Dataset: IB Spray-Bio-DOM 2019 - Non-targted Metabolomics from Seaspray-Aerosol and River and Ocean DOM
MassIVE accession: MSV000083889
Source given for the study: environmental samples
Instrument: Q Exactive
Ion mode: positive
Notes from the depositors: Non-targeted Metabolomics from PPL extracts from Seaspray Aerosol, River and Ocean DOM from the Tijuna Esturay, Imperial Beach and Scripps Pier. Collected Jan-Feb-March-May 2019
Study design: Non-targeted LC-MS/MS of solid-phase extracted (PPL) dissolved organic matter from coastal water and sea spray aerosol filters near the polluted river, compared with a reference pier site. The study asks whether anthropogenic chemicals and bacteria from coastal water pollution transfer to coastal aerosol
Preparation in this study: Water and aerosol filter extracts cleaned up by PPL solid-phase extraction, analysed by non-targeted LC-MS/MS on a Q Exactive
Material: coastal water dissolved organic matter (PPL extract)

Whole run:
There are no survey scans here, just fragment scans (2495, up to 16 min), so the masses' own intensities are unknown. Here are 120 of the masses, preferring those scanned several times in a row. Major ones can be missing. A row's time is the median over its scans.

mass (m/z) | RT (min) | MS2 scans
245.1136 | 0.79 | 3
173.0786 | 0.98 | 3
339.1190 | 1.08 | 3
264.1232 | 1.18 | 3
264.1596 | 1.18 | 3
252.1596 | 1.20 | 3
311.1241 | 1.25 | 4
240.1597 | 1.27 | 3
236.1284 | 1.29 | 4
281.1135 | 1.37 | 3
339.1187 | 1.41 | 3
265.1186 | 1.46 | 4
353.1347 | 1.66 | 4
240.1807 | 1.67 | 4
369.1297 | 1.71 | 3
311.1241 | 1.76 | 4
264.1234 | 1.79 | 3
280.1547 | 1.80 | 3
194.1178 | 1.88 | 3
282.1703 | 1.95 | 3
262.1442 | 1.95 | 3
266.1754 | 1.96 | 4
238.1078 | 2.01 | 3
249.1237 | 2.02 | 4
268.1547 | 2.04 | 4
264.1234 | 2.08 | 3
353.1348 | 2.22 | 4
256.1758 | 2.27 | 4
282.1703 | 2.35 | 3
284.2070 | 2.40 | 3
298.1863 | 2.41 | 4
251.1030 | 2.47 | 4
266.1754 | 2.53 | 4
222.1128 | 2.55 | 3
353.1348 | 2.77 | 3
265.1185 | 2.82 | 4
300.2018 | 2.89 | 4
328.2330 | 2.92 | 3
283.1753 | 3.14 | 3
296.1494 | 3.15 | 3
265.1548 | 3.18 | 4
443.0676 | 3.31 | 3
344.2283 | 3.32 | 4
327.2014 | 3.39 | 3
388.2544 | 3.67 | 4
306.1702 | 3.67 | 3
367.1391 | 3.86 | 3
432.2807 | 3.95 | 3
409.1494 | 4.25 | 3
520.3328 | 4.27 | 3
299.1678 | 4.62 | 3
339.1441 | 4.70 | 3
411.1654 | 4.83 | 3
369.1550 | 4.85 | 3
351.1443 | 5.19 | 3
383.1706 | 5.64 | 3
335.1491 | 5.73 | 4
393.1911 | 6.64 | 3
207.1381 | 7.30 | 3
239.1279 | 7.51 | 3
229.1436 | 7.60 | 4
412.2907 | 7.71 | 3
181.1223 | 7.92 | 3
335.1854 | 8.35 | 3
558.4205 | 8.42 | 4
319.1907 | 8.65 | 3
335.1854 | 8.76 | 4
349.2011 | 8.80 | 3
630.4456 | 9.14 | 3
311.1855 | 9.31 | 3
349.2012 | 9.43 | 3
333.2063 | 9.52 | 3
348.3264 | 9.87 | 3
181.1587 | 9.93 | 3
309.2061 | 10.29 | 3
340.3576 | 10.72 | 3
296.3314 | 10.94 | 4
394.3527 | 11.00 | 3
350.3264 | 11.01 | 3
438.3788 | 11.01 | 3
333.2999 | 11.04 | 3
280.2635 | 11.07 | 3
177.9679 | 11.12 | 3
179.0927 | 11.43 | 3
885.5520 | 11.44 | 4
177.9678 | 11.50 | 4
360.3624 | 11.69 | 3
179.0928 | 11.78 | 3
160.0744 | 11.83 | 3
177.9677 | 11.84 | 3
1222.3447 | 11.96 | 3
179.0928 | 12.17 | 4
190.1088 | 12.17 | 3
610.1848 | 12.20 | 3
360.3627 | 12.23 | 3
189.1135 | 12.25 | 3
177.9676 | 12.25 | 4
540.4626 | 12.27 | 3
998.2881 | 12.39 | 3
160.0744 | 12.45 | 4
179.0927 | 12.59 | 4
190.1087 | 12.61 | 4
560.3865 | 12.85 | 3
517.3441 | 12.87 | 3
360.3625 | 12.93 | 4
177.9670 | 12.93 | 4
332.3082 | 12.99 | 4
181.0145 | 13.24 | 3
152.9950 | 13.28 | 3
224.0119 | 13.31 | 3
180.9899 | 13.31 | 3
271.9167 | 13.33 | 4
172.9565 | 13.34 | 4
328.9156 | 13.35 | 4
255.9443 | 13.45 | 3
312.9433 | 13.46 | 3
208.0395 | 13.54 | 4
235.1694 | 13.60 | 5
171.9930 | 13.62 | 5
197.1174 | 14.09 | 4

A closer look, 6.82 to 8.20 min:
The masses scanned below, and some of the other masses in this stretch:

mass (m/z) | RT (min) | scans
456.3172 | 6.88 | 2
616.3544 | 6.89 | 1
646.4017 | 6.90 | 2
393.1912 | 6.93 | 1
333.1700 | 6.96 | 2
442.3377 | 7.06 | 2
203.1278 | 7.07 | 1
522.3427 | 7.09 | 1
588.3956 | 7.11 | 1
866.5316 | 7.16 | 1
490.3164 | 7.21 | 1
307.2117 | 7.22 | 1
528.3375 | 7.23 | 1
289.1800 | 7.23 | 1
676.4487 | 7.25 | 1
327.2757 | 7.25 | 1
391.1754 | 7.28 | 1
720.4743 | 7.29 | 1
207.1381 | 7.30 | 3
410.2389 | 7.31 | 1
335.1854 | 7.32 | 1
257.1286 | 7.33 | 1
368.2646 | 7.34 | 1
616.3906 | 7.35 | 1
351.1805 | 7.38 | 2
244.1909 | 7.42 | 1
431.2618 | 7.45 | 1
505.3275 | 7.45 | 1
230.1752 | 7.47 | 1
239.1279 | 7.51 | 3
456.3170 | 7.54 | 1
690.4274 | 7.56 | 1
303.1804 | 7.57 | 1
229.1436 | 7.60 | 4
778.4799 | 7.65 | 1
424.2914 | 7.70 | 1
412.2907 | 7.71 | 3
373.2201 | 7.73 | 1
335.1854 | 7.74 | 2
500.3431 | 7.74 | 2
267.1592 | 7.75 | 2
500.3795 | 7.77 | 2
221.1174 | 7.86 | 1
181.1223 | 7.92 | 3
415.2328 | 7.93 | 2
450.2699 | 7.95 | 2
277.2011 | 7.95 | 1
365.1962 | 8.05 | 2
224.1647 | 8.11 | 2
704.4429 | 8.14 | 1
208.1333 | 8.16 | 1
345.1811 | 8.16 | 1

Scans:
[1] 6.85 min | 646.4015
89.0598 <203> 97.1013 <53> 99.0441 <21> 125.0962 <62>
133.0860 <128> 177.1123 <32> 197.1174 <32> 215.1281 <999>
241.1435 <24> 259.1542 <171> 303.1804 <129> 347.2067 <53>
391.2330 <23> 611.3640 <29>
Ion C29H60NO14+, likely [M+NH4]+ of C29H56O14; structure open.
Ranked candidates for C29H56O14 [M+NH4]+: 0.16 O=C(O)CCCCCCCC(=O)OCCOCCOCCOCCOCCOCCOCCOCCOCCOCCO (in silico); 0.84 not listed
Peak assignments: 347.2067 = C17H31O7+; 303.1804 = C15H27O6+; 259.1542 = C13H23O5+; 215.1281 = C11H19O4+; 133.0860 = C6H13O3+; 125.0962 = C8H13O+; 97.1013 = C7H13+; 89.0598 = C4H9O2+

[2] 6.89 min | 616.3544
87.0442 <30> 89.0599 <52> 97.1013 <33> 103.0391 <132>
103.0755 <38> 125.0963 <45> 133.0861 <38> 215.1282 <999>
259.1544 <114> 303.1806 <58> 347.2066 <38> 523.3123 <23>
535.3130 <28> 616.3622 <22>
Ion C27H54NO14+, likely [M+NH4]+ of C27H50O14; structure open.
Peak assignments: 303.1806 = C15H27O6+; 259.1544 = C13H23O5+; 215.1282 = C11H19O4+; 125.0963 = C8H13O+; 103.0391 = C4H7O3+; 89.0599 = C4H9O2+

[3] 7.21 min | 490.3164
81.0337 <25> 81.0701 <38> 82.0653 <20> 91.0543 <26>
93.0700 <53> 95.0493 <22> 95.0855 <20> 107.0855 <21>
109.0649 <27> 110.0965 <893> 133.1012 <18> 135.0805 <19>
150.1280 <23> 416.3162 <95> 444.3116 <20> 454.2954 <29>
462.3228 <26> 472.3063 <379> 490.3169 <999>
Ion formula C28H44NO6+; adduct and structure open.
Peak assignments: 490.3169 = C28H44NO6+ (precursor); 472.3063 = C28H42NO5+ (H2O lost); 416.3162 = C26H42NO3+ (C2H2O3 lost); 110.0965 = C7H12N+; 93.0700 = C7H9+; 81.0701 = C6H9+

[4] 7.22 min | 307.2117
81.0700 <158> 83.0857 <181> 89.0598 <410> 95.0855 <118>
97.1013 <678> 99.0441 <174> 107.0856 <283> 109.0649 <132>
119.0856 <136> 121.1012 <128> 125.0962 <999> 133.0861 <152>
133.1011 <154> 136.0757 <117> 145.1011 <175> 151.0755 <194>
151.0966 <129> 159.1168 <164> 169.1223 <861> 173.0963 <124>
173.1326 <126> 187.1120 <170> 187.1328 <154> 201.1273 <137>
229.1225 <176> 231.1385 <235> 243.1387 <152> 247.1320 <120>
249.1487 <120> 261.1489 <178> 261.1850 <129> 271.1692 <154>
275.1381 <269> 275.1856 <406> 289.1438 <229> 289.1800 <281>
Ion C15H31O6+, likely [M+H]+ of C15H30O6; structure open. Likely class: Fatty Acyls.
Ranked candidates for C15H30O6 [M+H]+: 0.07 COCCCCCCCC(=O)OCCOCCOCCO (in silico); 0.03 COC(=O)CCCCCCCOCCOCCOCCO (in silico); 0.90 not listed
Peak assignments: 275.1856 = C14H27O5+ (CH4O lost); 187.1328 = C10H19O3+ (C5H12O3 lost); 173.1326 = C13H17+; 159.1168 = C12H15+; 151.0966 = C6H15O4+ (C9H16O2 lost); 151.0755 = C9H11O2+; 145.1011 = C11H13+; 133.1011 = C10H13+; 133.0861 = C6H13O3+ (C9H18O3 lost); 125.0962 = C8H13O+; 121.1012 = C9H13+; 119.0856 = C9H11+; 109.0649 = C7H9O+; 107.0856 = C8H11+; 99.0441 = C5H7O2+; 97.1013 = C7H13+; 95.0855 = C7H11+; 89.0598 = C4H9O2+; 83.0857 = C6H11+; 81.0700 = C6H9+

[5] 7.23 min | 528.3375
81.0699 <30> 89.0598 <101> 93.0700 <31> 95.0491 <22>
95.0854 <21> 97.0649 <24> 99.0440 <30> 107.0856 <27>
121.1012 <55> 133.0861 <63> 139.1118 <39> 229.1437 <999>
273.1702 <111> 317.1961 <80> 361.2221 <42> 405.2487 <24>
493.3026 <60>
Ion C24H50NO11+, likely [M+NH4]+ of C24H46O11; structure open.
Peak assignments: 273.1702 = C14H25O5+; 229.1437 = C12H21O4+; 133.0861 = C6H13O3+; 121.1012 = C9H13+; 89.0598 = C4H9O2+

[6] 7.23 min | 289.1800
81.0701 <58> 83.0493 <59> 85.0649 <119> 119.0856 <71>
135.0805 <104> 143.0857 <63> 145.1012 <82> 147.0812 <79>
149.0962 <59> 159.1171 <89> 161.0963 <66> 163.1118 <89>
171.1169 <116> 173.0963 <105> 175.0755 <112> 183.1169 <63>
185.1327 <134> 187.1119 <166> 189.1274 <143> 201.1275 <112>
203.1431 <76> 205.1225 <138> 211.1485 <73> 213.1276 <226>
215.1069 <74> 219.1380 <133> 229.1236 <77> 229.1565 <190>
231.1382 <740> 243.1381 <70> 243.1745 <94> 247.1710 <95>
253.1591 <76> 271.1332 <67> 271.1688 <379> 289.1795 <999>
Ion formula C18H25O3+; adduct and structure open.
Peak assignments: 289.1795 = C18H25O3+ (precursor); 271.1688 = C18H23O2+ (H2O lost); 253.1591 = C18H21O+ (2 H2O lost); 243.1745 = C17H23O+ (CH2O2 lost); 243.1381 = C16H19O2+ (C2H6O lost); 231.1382 = C15H19O2+ (C3H6O lost); 219.1380 = C14H19O2+ (C4H6O lost); 215.1069 = C14H15O2+ (C4H10O lost); 213.1276 = C15H17O+ (C3H8O2 lost); 211.1485 = C16H19+ (C2H6O3 lost); 205.1225 = C13H17O2+ (C5H8O lost); 203.1431 = C14H19O+ (C4H6O2 lost); 201.1275 = C14H17O+ (C4H8O2 lost); 189.1274 = C13H17O+ (C5H8O2 lost); 187.1119 = C13H15O+ (C5H10O2 lost); 185.1327 = C14H17+ (C4H8O3 lost); 183.1169 = C14H15+ (C4H10O3 lost); 175.0755 = C11H11O2+ (C7H14O lost); 173.0963 = C12H13O+ (C6H12O2 lost); 171.1169 = C13H15+ (C5H10O3 lost); 163.1118 = C11H15O+ (C7H10O2 lost); 161.0963 = C11H13O+ (C7H12O2 lost); 159.1171 = C12H15+ (C6H10O3 lost); 149.0962 = C10H13O+ (C8H12O2 lost); 147.0812 = C10H11O+ (C8H14O2 lost); 145.1012 = C11H13+ (C7H12O3 lost); 143.0857 = C11H11+ (C7H14O3 lost); 135.0805 = C9H11O+ (C9H14O2 lost); 119.0856 = C9H11+ (C9H14O3 lost); 85.0649 = C5H9O+; 83.0493 = C5H7O+; 81.0701 = C6H9+

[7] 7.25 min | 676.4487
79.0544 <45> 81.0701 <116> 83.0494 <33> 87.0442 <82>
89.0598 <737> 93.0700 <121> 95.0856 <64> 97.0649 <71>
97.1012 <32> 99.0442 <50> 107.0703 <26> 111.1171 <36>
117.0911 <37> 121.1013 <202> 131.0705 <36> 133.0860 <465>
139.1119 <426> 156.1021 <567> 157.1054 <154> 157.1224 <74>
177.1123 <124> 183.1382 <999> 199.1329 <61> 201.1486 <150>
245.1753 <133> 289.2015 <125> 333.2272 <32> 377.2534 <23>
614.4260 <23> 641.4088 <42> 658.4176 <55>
Ion formula C31H66NO14+; adduct and structure open.
Peak assignments: 289.2015 = C15H29O5+; 245.1753 = C13H25O4+; 201.1486 = C11H21O3+; 199.1329 = C11H19O3+; 183.1382 = C11H19O2+; 177.1123 = C8H17O4+; 157.1224 = C9H17O2+; 156.1021 = C8H14NO2+; 139.1119 = C9H15O+; 133.0860 = C6H13O3+; 121.1013 = C9H13+; 99.0442 = C5H7O2+; 97.0649 = C6H9O+; 95.0856 = C7H11+; 93.0700 = C7H9+; 89.0598 = C4H9O2+; 87.0442 = C4H7O2+; 81.0701 = C6H9+; 79.0544 = C6H7+

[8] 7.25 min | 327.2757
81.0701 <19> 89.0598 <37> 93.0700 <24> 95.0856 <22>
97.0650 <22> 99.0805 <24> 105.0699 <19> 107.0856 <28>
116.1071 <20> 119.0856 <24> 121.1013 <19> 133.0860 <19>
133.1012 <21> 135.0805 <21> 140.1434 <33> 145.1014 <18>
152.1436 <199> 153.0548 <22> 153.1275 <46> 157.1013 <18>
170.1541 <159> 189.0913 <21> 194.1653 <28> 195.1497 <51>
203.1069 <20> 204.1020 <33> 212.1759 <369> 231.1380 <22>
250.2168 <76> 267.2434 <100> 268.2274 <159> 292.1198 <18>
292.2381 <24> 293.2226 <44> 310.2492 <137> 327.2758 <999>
Ion C17H35N4O2+, likely [M+H]+ of C17H34N4O2; structure open.
Peak assignments: 327.2758 = C17H35N4O2+ (precursor); 310.2492 = C17H32N3O2+ (NH3 lost); 292.2381 = C17H30N3O+ (H2O + NH3 lost); 268.2274 = C16H30NO2+ (CH5N3 lost); 267.2434 = C16H31N2O+ (CH4N2O lost); 250.2168 = C16H28NO+ (CH7N3O lost); 212.1759 = C11H22N3O+ (C6H13NO lost); 195.1497 = C11H19N2O+ (C6H16N2O lost); 194.1653 = C11H20N3+ (C6H15NO2 lost); 170.1541 = C10H20NO+ (C7H15N3O lost); 157.1013 = C12H13+; 153.1275 = C10H17O+ (C7H18N4O lost); 152.1436 = C10H18N+ (C7H17N3O2 lost); 145.1014 = C11H13+; 140.1434 = C9H18N+ (C8H17N3O2 lost); 135.0805 = C9H11O+; 133.1012 = C10H13+; 121.1013 = C9H13+; 119.0856 = C9H11+; 116.1071 = C6H14NO+; 107.0856 = C8H11+; 105.0699 = C8H9+; 99.0805 = C6H11O+; 97.0650 = C6H9O+; 95.0856 = C7H11+; 93.0700 = C7H9+; 81.0701 = C6H9+

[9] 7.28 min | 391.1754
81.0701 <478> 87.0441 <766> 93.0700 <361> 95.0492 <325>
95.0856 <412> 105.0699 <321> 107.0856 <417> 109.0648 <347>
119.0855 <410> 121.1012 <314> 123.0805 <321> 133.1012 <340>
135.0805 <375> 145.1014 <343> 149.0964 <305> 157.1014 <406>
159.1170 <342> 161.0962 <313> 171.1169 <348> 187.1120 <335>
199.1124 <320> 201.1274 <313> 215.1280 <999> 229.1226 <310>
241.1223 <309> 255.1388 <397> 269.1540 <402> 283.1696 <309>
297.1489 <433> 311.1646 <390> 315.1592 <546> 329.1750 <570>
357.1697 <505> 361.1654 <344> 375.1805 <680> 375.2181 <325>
Best ion formula, uncertain: C21H27O7+.
Peak assignments: 361.1654 = C20H25O6+ (CH2O lost); 329.1750 = C20H25O4+ (CH2O3 lost); 315.1592 = C19H23O4+ (C2H4O3 lost); 311.1646 = C20H23O3+ (CH4O4 lost); 297.1489 = C19H21O3+ (C2H6O4 lost); 283.1696 = C19H23O2+ (C2H4O5 lost); 269.1540 = C18H21O2+ (C3H6O5 lost); 255.1388 = C17H19O2+ (C4H8O5 lost); 241.1223 = C16H17O2+ (C5H10O5 lost); 229.1226 = C15H17O2+ (C6H10O5 lost); 215.1280 = C11H19O4+ (C10H8O3 lost); 201.1274 = C14H17O+ (C7H10O6 lost); 199.1124 = C14H15O+ (C7H12O6 lost); 187.1120 = C13H15O+; 171.1169 = C13H15+; 161.0962 = C11H13O+; 159.1170 = C12H15+; 157.1014 = C12H13+; 149.0964 = C10H13O+; 145.1014 = C11H13+; 135.0805 = C9H11O+; 133.1012 = C10H13+; 123.0805 = C8H11O+; 121.1012 = C9H13+; 119.0855 = C9H11+; 109.0648 = C7H9O+; 107.0856 = C8H11+; 105.0699 = C8H9+; 95.0856 = C7H11+; 95.0492 = C6H7O+; 93.0700 = C7H9+; 87.0441 = C4H7O2+; 81.0701 = C6H9+

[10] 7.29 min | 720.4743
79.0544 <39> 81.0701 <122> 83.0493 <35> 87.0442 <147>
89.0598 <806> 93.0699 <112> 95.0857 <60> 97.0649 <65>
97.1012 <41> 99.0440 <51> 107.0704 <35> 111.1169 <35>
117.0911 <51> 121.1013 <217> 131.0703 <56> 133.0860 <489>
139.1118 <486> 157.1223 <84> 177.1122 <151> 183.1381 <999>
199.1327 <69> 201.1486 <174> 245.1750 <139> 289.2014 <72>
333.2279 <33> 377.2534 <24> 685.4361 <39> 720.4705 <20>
Ion C33H70NO15+, likely [M+NH4]+ of C33H66O15; structure open.
Peak assignments: 720.4705 = C33H70NO15+ (precursor); 289.2014 = C15H29O5+; 245.1750 = C13H25O4+; 201.1486 = C11H21O3+; 199.1327 = C11H19O3+; 183.1381 = C11H19O2+; 177.1122 = C8H17O4+; 157.1223 = C9H17O2+; 139.1118 = C9H15O+; 133.0860 = C6H13O3+; 131.0703 = C6H11O3+; 121.1013 = C9H13+; 117.0911 = C6H13O2+; 99.0440 = C5H7O2+; 97.1012 = C7H13+; 97.0649 = C6H9O+; 95.0857 = C7H11+; 93.0699 = C7H9+; 89.0598 = C4H9O2+; 87.0442 = C4H7O2+; 81.0701 = C6H9+

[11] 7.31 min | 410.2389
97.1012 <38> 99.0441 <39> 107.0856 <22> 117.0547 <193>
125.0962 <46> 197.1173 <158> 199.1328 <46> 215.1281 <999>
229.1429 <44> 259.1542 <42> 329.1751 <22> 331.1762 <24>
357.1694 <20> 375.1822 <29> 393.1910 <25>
Ion C18H36NO9+, likely [M+NH4]+ of C18H32O9; structure open.
Peak assignments: 259.1542 = C13H23O5+ (C5H13NO4 lost); 229.1429 = C12H21O4+ (C6H15NO5 lost); 215.1281 = C11H19O4+ (C7H17NO5 lost); 199.1328 = C11H19O3+; 197.1173 = C11H17O3+; 125.0962 = C8H13O+; 117.0547 = C5H9O3+

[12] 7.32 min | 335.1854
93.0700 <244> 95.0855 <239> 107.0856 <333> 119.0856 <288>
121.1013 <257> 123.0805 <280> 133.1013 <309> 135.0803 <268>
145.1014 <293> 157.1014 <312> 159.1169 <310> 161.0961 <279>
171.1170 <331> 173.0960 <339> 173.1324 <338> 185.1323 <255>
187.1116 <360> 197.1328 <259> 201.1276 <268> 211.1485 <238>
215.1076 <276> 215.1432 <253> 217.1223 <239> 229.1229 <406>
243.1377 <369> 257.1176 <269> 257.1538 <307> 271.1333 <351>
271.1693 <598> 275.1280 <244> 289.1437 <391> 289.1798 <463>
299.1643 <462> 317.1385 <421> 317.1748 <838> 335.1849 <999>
Ion formula C19H27O5+; adduct and structure open.
Peak assignments: 335.1849 = C19H27O5+ (precursor); 317.1748 = C19H25O4+ (H2O lost); 299.1643 = C19H23O3+ (2 H2O lost); 289.1798 = C18H25O3+ (CH2O2 lost); 289.1437 = C17H21O4+ (C2H6O lost); 275.1280 = C16H19O4+ (C3H8O lost); 271.1693 = C18H23O2+ (CH2O2 + H2O lost); 271.1333 = C17H19O3+; 257.1538 = C17H21O2+ (C2H6O3 lost); 257.1176 = C16H17O3+; 243.1377 = C16H19O2+ (C3H8O3 lost); 229.1229 = C15H17O2+ (C4H10O3 lost); 217.1223 = C14H17O2+ (C5H10O3 lost); 215.1432 = C15H19O+ (C4H8O4 lost); 215.1076 = C14H15O2+ (C5H12O3 lost); 211.1485 = C16H19+ (C3H8O5 lost); 201.1276 = C14H17O+ (C5H10O4 lost); 197.1328 = C15H17+ (C4H10O5 lost); 187.1116 = C13H15O+ (C6H12O4 lost); 185.1323 = C14H17+ (C5H10O5 lost); 173.1324 = C13H17+ (C6H10O5 lost); 173.0960 = C12H13O+ (C7H14O4 lost); 171.1170 = C13H15+ (C6H12O5 lost); 161.0961 = C11H13O+ (C8H14O4 lost); 159.1169 = C12H15+ (C7H12O5 lost); 157.1014 = C12H13+ (C7H14O5 lost); 145.1014 = C11H13+ (C8H14O5 lost); 135.0803 = C9H11O+; 133.1013 = C10H13+; 123.0805 = C8H11O+; 121.1013 = C9H13+; 119.0856 = C9H11+; 107.0856 = C8H11+; 95.0855 = C7H11+; 93.0700 = C7H9+

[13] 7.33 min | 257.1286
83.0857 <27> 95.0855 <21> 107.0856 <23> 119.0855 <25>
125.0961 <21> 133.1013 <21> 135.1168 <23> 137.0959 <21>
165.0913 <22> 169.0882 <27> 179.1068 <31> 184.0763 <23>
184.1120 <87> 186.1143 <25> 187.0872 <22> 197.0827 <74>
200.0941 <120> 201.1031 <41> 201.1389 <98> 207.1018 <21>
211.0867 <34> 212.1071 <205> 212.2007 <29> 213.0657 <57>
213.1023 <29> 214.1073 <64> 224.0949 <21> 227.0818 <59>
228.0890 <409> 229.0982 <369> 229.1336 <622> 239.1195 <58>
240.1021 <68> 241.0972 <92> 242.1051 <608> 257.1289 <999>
Ion formula C15H17N2O2+; adduct and structure open.
Peak assignments: 257.1289 = C15H17N2O2+ (precursor); 242.1051 = C14H14N2O2+•; 241.0972 = C14H13N2O2+ (CH4 lost); 240.1021 = C15H14NO2+ (NH3 lost); 229.1336 = C14H17N2O+ (CO lost); 229.0982 = C13H13N2O2+ (C2H4 lost); 228.0890 = C13H12N2O2+•; 227.0818 = C13H11N2O2+ (C2H6 lost); 213.1023 = C13H13N2O+ (C2H4O lost); 213.0657 = C12H9N2O2+ (C3H8 lost); 212.1071 = C14H14NO+ (CH3NO lost); 211.0867 = C13H11N2O+ (C2H6O lost); 201.1389 = C13H17N2+ (C2O2 lost); 201.1031 = C12H13N2O+ (C3H4O lost); 200.0941 = C12H12N2O+•; 197.0827 = C13H11NO+•; 184.1120 = C13H14N+ (C2H3NO2 lost); 179.1068 = C11H15O2+ (C4H2N2 lost); 83.0857 = C6H11+ (C9H6N2O2 lost)

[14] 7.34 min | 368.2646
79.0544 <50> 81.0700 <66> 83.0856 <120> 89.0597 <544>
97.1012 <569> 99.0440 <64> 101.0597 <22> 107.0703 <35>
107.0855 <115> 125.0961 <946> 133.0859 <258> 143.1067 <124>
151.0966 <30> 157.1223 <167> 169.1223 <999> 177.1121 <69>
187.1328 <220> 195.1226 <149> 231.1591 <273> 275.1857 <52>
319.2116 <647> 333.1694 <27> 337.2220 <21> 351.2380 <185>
Ion C17H38NO7+, likely [M+NH4]+ of C17H34O7; structure open.
Peak assignments: 351.2380 = C17H35O7+ (NH3 lost); 319.2116 = C16H31O6+; 275.1857 = C14H27O5+; 195.1226 = C8H19O5+ (C9H19NO2 lost); 187.1328 = C10H19O3+; 177.1121 = C8H17O4+ (C9H21NO3 lost); 169.1223 = C10H17O2+; 157.1223 = C9H17O2+; 143.1067 = C8H15O2+; 133.0859 = C6H13O3+; 125.0961 = C8H13O+; 107.0855 = C8H11+; 99.0440 = C5H7O2+; 97.1012 = C7H13+; 89.0597 = C4H9O2+; 83.0856 = C6H11+; 81.0700 = C6H9+; 79.0544 = C6H7+

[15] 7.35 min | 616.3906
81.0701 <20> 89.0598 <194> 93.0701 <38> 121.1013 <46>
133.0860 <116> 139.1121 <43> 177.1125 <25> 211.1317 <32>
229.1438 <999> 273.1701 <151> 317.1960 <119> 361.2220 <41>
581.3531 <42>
Ion C28H58NO13+, likely [M+NH4]+ of C28H54O13; structure open.
Ranked candidates for C28H54O13 [M+NH4]+: 0.09 O=C(CCCCCCCCC(=O)OCCOCCOCCOCCOCCO)OCCOCCOCCOCCO (in silico); 0.07 O=C(O)CCCCCCCCC(=O)OCCOCCOCCOCCOCCOCCOCCOCCOCCO (in silico); 0.84 not listed
Peak assignments: 581.3531 = C28H53O12+ (H2O + NH3 lost); 317.1960 = C16H29O6+; 273.1701 = C14H25O5+; 229.1438 = C12H21O4+; 139.1121 = C9H15O+; 133.0860 = C6H13O3+; 121.1013 = C9H13+; 89.0598 = C4H9O2+

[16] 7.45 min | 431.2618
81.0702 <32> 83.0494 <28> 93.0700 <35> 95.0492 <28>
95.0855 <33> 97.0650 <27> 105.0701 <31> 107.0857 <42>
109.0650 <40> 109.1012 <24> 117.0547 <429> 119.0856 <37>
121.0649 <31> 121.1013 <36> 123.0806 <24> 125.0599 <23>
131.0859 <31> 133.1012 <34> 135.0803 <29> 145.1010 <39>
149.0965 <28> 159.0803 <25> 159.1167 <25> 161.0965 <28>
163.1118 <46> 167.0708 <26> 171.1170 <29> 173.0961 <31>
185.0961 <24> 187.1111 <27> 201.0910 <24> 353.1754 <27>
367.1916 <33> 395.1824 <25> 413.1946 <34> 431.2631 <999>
Ion C20H40NaO8+, likely [M+Na]+ of C20H40O8; structure open. This ion alone may not settle the call.
Peak assignments: 431.2631 = C20H40NaO8+ (precursor); 201.0910 = C13H13O2+; 187.1111 = C13H15O+; 185.0961 = C13H13O+; 173.0961 = C12H13O+; 171.1170 = C13H15+; 167.0708 = C9H11O3+; 163.1118 = C11H15O+; 161.0965 = C11H13O+; 159.1167 = C12H15+; 159.0803 = C11H11O+; 149.0965 = C10H13O+; 145.1010 = C11H13+; 135.0803 = C9H11O+; 133.1012 = C10H13+; 131.0859 = C10H11+; 125.0599 = C7H9O2+; 123.0806 = C8H11O+; 121.1013 = C9H13+; 121.0649 = C8H9O+; 119.0856 = C9H11+; 117.0547 = C5H9O3+; 109.1012 = C8H13+; 109.0650 = C7H9O+; 107.0857 = C8H11+; 105.0701 = C8H9+; 97.0650 = C6H9O+; 95.0855 = C7H11+; 95.0492 = C6H7O+; 93.0700 = C7H9+; 83.0494 = C5H7O+; 81.0702 = C6H9+

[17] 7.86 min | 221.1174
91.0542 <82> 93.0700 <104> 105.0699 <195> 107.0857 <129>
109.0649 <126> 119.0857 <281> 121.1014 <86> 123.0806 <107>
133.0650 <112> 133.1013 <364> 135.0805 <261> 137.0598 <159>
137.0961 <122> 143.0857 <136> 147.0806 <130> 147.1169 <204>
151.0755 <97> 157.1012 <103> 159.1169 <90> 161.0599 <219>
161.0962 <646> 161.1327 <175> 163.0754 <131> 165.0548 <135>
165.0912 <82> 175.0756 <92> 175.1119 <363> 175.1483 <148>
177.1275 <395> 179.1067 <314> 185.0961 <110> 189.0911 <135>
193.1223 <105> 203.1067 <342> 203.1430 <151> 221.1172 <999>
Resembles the [M+H]+ spectrum of Eremofortin B (C=C(C)C1CC2(C)C(=CC1=O)C1OC1C(O)C2C, m/z 249.1485); the precursor differs by -C2H4. That gives C13H16O3 ([M+H]+). The formula is firmer than the structure.
Peak assignments: 221.1172 = C13H17O3+ (precursor); 203.1067 = C13H15O2+ (H2O lost); 193.1223 = C12H17O2+ (CO lost); 189.0911 = C12H13O2+ (CH4O lost); 185.0961 = C13H13O+ (2 H2O lost); 179.1067 = C11H15O2+ (C2H2O lost); 177.1275 = C12H17O+ (CO2 lost); 175.1119 = C12H15O+ (CH2O2 lost); 165.0548 = C9H9O3+ (C4H8 lost); 163.0754 = C10H11O2+ (C3H6O lost); 161.0962 = C11H13O+ (C2H4O2 lost); 161.0599 = C10H9O2+ (C3H8O lost); 159.1169 = C12H15+ (CH2O3 lost); 157.1012 = C12H13+ (CH2O2 + H2O lost); 151.0755 = C9H11O2+ (C4H6O lost); 147.1169 = C11H15+ (C2H2O3 lost); 147.0806 = C10H11O+ (C3H6O2 lost); 143.0857 = C11H11+ (C2H6O3 lost); 137.0961 = C9H13O+ (C4H4O2 lost); 137.0598 = C8H9O2+ (C5H8O lost); 135.0805 = C9H11O+ (C4H6O2 lost); 133.1013 = C10H13+ (C3H4O3 lost); 133.0650 = C9H9O+ (C4H8O2 lost); 123.0806 = C8H11O+ (C5H6O2 lost); 121.1014 = C9H13+ (C4H4O3 lost); 119.0857 = C9H11+ (C4H6O3 lost); 109.0649 = C7H9O+ (C6H8O2 lost); 107.0857 = C8H11+ (C5H6O3 lost); 105.0699 = C8H9+ (C5H8O3 lost); 93.0700 = C7H9+ (C6H8O3 lost); 91.0542 = C7H7+ (C6H10O3 lost)

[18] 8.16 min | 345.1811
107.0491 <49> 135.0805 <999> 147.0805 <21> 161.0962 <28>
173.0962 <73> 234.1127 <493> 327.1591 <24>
Ion formula C19H25N2O4+; adduct and structure open.
Peak assignments: 234.1127 = C13H16NO3+ (C6H9NO lost); 173.0962 = C12H13O+ (C7H12N2O3 lost); 135.0805 = C9H11O+; 107.0491 = C7H7O+

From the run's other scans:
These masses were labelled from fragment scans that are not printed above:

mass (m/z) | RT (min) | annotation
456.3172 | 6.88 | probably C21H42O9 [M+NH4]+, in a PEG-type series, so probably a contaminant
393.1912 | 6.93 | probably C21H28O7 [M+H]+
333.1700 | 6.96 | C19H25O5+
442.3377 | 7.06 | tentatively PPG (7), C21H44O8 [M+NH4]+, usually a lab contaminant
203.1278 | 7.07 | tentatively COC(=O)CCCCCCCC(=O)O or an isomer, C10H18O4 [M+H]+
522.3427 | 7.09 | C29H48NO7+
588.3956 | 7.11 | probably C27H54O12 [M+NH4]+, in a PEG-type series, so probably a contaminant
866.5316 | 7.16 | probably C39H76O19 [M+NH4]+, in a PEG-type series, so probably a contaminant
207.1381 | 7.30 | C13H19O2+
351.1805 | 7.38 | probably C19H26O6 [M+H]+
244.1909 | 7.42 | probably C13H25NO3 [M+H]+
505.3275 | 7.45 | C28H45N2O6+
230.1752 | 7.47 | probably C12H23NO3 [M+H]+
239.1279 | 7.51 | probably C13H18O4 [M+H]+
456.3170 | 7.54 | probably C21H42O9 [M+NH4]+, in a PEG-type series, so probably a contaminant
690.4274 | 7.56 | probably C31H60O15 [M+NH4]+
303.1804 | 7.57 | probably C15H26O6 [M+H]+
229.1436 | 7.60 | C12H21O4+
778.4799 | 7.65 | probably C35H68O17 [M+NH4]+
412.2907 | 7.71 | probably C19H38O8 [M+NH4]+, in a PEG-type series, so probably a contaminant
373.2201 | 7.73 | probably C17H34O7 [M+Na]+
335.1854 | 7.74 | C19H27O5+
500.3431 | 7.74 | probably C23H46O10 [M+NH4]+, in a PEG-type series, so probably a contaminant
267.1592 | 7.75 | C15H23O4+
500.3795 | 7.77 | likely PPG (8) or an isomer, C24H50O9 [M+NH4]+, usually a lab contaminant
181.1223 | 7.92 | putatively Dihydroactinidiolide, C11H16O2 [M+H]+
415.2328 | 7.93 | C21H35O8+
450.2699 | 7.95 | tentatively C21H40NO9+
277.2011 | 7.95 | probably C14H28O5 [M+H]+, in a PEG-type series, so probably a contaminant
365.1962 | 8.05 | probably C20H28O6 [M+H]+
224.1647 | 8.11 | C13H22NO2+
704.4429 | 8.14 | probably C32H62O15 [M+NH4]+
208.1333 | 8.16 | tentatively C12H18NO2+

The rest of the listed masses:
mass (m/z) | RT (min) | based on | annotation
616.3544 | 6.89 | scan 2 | probably C27H50O14 [M+NH4]+
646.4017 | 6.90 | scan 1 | probably C29H56O14 [M+NH4]+, in a PEG-type series, so probably a contaminant
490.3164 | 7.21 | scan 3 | C28H44NO6+
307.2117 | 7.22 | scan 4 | probably C15H30O6 [M+H]+
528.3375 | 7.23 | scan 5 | probably C24H46O11 [M+NH4]+
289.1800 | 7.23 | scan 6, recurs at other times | C18H25O3+ (perhaps background, or a peak's tail)
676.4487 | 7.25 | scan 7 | C31H66NO14+, in a PEG-type series, so probably a contaminant
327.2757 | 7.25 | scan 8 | probably C17H34N4O2 [M+H]+
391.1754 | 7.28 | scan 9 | tentatively C21H27O7+
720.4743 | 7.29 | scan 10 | probably C33H66O15 [M+NH4]+, in a PEG-type series, so probably a contaminant
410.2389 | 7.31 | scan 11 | probably C18H32O9 [M+NH4]+
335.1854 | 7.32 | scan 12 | C19H27O5+
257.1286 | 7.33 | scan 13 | C15H17N2O2+
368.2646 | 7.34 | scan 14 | probably C17H34O7 [M+NH4]+, in a PEG-type series, so probably a contaminant
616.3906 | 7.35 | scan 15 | probably C28H54O13 [M+NH4]+
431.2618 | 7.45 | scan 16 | probably C20H40O8 [M+Na]+
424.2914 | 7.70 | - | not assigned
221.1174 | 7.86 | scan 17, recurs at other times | probably C13H16O3 [M+H]+ (perhaps background, or a peak's tail)
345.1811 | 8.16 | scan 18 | C19H25N2O4+